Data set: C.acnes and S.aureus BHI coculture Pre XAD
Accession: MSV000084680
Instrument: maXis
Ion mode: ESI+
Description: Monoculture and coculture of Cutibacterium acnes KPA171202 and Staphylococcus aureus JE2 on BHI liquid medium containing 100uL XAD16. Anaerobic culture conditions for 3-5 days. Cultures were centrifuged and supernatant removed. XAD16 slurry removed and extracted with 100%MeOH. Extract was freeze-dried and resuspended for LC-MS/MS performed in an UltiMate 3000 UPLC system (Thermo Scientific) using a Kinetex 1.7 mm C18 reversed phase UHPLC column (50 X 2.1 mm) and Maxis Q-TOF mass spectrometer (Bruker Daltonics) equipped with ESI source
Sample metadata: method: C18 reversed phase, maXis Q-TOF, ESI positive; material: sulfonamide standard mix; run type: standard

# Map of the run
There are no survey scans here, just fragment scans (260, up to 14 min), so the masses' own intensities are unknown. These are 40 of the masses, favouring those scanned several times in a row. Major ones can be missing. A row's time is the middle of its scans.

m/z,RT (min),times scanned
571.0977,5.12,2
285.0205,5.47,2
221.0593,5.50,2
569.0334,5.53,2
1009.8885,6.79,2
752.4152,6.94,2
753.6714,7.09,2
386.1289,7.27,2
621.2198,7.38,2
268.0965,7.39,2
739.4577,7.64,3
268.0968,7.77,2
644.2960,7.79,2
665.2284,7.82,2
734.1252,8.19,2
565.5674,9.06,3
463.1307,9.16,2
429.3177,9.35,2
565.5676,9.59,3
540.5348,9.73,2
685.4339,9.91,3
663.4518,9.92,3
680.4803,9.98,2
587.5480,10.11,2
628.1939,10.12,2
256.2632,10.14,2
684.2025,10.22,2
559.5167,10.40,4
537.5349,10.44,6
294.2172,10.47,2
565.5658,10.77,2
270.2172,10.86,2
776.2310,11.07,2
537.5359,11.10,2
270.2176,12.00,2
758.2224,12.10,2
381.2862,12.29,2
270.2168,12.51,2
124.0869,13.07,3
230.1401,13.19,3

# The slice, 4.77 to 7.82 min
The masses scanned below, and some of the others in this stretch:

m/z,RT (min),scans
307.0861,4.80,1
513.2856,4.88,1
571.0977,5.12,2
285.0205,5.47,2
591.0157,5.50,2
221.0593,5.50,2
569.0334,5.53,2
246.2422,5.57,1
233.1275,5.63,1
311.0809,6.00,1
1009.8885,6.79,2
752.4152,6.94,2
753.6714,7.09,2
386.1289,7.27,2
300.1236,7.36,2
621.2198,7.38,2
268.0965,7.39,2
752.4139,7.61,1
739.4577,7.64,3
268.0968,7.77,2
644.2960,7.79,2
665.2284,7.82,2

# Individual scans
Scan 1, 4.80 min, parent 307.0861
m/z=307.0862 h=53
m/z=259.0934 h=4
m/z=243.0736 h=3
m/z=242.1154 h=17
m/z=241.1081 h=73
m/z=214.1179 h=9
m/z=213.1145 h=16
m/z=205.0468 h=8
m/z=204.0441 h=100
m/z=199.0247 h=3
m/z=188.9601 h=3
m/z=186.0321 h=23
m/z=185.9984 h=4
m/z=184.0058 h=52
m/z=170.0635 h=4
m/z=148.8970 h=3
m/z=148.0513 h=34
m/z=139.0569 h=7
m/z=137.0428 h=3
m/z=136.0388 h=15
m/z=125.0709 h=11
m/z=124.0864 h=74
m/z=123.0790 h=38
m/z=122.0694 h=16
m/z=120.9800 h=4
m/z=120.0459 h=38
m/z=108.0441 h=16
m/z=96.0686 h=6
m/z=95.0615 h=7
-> Likely Cc1cc(C)nc(NS(=O)(=O)c2ccc(NC=O)cc2)n1 (C13H14N4O3S, [M+H]+). (p = 0.72). Likely class: Benzene and substituted derivatives.
Assigned peaks: 307.0862 C13H15N4O3S+ precursor | 242.1154 C13H14N4O+• | 241.1081 C13H13N4O+ (H2O2S lost) | 213.1145 C12H13N4+ (CH2O3S lost) | 204.0441 C6H10N3O3S+ | 186.0321 C11H6O3+• | 184.0058 C7H6NO3S+ (piece *S(=O)(=O)c1ccc(NC=O)cc1) | 148.0513 C7H6N3O+ | 139.0569 C8H11S+ | 136.0388 C7H6NO2+ | 125.0709 C6H9N2O+ | 124.0864 C6H10N3+ (piece *Nc1nc(C)cc(C)n1) | 123.0790 C6H9N3+• | 108.0441 C6H6NO+
Candidates for C13H14N4O3S [M+H]+, with the chance of each: Cc1cc(C)nc(NS(=O)(=O)c2ccc(NC=O)cc2)n1, p=72% | none of these, p=28%

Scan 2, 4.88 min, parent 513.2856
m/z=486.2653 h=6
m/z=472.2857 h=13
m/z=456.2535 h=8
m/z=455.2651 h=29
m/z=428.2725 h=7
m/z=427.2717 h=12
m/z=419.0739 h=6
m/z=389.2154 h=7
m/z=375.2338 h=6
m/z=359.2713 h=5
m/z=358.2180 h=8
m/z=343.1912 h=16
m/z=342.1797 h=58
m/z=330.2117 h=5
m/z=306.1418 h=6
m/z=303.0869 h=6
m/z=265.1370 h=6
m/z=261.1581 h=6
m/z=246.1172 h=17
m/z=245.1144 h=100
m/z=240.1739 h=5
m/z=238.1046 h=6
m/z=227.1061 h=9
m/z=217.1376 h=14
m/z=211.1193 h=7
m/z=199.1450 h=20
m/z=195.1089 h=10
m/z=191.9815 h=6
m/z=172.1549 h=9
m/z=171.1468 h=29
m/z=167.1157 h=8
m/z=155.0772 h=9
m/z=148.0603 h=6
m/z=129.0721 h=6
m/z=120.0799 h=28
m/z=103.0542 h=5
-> Fragments with one fitting formula: 172.1549 C7H18N5+, 120.0799 C8H10N+, 103.0542 C8H7+.

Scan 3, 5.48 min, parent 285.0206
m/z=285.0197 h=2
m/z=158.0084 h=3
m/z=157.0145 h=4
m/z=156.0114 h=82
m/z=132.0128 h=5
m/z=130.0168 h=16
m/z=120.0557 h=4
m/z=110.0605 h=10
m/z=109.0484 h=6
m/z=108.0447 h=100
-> Likely Sulfachloropyridazine, Nc1ccc(S(=O)(=O)Nc2ccc(Cl)nn2)cc1 (C10H9ClN4O2S, [M+H]+). (p = 0.88). Likely class: Benzene and substituted derivatives.
Assigned peaks: 285.0197 C10H10ClN4O2S+ precursor | 156.0114 C6H6NO2S+ (piece *S(=O)(=O)c1ccc(N)cc1) | 130.0168 C4H5ClN3+ (piece *Nc1ccc(Cl)nn1) | 110.0605 C6H8NO+ | 108.0447 C6H6NO+
Candidates for C10H9ClN4O2S [M+H]+, with the chance of each: Sulfachloropyridazine, Nc1ccc(S(=O)(=O)Nc2ccc(Cl)nn2)cc1, p=88% | Sulfaclozine, Nc1ccc(S(=O)(=O)Nc2cncc(Cl)n2)cc1, p=4% | none of these, p=8%

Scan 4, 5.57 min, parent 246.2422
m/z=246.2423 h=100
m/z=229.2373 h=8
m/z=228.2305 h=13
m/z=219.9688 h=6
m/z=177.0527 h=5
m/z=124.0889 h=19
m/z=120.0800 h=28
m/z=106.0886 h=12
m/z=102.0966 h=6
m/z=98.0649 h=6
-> Best ion formula, uncertain: C14H32NO2+.

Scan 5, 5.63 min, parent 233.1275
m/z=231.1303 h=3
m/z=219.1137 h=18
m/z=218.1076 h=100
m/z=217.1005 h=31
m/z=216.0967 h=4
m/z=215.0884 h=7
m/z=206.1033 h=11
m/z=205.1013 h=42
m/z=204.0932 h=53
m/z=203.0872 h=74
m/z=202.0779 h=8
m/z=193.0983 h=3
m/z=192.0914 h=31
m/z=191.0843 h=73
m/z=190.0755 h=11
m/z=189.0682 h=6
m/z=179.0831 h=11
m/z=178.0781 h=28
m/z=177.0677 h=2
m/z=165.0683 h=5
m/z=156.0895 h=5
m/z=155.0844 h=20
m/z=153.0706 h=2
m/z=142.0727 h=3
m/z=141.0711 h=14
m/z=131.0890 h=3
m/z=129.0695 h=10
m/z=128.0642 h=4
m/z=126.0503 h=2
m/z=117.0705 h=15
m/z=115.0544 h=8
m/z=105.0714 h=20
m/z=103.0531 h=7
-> Fragments with one fitting formula: 129.0695 C10H9+, 117.0705 C9H9+, 115.0544 C9H7+.

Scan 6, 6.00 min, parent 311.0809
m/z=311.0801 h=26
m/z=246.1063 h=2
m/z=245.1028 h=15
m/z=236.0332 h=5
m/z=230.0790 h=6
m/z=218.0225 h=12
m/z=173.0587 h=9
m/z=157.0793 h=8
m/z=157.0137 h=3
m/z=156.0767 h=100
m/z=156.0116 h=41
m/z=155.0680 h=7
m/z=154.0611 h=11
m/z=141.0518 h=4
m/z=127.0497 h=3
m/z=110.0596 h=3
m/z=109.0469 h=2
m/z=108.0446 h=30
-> Likely Sulfadimethoxine, COc1cc(NS(=O)(=O)c2ccc(N)cc2)nc(OC)n1 (C12H14N4O4S, [M+H]+). (p = 0.79). Likely class: Benzene and substituted derivatives.
Assigned peaks: 311.0801 C12H15N4O4S+ precursor | 245.1028 C12H13N4O2+ (H2O2S lost) | 218.0225 C6H8N3O4S+ (piece *S(=O)(=O)Nc1cc(OC)nc(OC)n1) | 156.0767 C6H10N3O2+ (piece *Nc1cc(OC)nc(OC)n1) | 156.0116 C6H6NO2S+ (piece *S(=O)(=O)c1ccc(N)cc1) | 154.0611 C6H8N3O2+ (piece *Nc1cc(OC)nc(OC)n1) | 108.0446 C6H6NO+
Candidates for C12H14N4O4S [M+H]+, with the chance of each: Sulfadimethoxine, COc1cc(NS(=O)(=O)c2ccc(N)cc2)nc(OC)n1, p=79% | sulphamoprine, COc1cc(OC)nc(NS(=O)(=O)c2ccc(N)cc2)n1, p=9% | Sulfadoxine, COc1ncnc(NS(=O)(=O)c2ccc(N)cc2)c1OC, p=5% | none of these, p=7%

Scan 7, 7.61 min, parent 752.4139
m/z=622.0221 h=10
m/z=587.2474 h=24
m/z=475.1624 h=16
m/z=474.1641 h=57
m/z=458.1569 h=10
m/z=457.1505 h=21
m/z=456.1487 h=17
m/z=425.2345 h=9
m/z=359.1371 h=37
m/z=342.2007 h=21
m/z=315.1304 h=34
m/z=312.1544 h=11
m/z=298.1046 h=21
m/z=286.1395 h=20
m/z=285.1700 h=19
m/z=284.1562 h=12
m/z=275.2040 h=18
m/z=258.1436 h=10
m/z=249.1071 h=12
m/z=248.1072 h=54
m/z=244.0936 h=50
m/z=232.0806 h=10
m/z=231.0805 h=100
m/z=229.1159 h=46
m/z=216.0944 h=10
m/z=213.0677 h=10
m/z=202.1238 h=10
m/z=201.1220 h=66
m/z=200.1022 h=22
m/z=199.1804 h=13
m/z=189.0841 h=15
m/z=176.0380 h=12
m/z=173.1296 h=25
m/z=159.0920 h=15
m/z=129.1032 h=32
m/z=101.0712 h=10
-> Fragments with one fitting formula: 159.0920 C10H11N2+, 101.0712 C4H9N2O+.

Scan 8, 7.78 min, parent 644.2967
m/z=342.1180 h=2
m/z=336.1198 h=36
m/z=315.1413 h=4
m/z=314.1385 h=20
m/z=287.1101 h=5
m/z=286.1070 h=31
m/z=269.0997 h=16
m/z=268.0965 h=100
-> Likely Coumarin 314, CCOC(=O)c1cc2cc3c4c(c2oc1=O)CCCN4CCC3 (C18H19NO4, [2M+NH4]+). (p = 0.83). Likely class: Coumarins and derivatives. This ion alone may not settle the call.
Assigned peaks: 336.1198 C15H18N3O6+ | 314.1385 C18H20NO4+ | 286.1070 C16H16NO4+ (piece *OC(=O)c1cc2cc3c4c(c2oc1=O)CCCN4CCC3) | 268.0965 C16H14NO3+ (piece *C(=O)c1cc2cc3c4c(c2oc1=O)CCCN4CCC3)

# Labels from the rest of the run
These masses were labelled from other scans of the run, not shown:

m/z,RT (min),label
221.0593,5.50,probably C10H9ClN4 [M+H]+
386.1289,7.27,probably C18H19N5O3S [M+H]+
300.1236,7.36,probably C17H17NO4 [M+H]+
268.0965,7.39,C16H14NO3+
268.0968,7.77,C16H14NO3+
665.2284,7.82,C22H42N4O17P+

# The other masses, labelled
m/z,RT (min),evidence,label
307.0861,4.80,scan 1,"likely Cc1cc(C)nc(NS(=O)(=O)c2ccc(NC=O)cc2)n1, C13H14N4O3S [M+H]+"
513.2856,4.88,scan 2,unlabelled
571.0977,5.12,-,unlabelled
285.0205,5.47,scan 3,"likely Sulfachloropyridazine, C10H9ClN4O2S [M+H]+, often an added standard"
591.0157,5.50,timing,"probably [2M+Na]+ of the molecule that gives 285.0205 (likely Sulfachloropyridazine), often an added standard"
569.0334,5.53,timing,"probably [2M+H]+ of the molecule that gives 285.0205 (likely Sulfachloropyridazine), often an added standard"
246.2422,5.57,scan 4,tentatively C14H32NO2+
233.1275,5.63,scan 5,unlabelled
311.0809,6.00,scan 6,"likely Sulfadimethoxine, C12H14N4O4S [M+H]+, often an added standard"
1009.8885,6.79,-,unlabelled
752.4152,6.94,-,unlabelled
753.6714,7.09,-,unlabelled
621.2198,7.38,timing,probably [2M+Na]+ of the molecule that gives 300.1236 (C17H17NO4)
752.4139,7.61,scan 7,unlabelled
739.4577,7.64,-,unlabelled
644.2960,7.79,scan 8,"likely Coumarin 314, C18H19NO4 [2M+NH4]+, usually a lab contaminant"

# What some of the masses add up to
- At 5.47 min, 3 masses probably come from one molecule, likely Sulfachloropyridazine (C10H9ClN4O2S), often an added standard: 285.0205 [M+H]+, 569.0334 [2M+H]+ and 591.0157 [2M+Na]+.
- At 7.36 min, 2 masses probably come from one molecule, C17H17NO4: 300.1236 [M+H]+ and 621.2198 [2M+Na]+.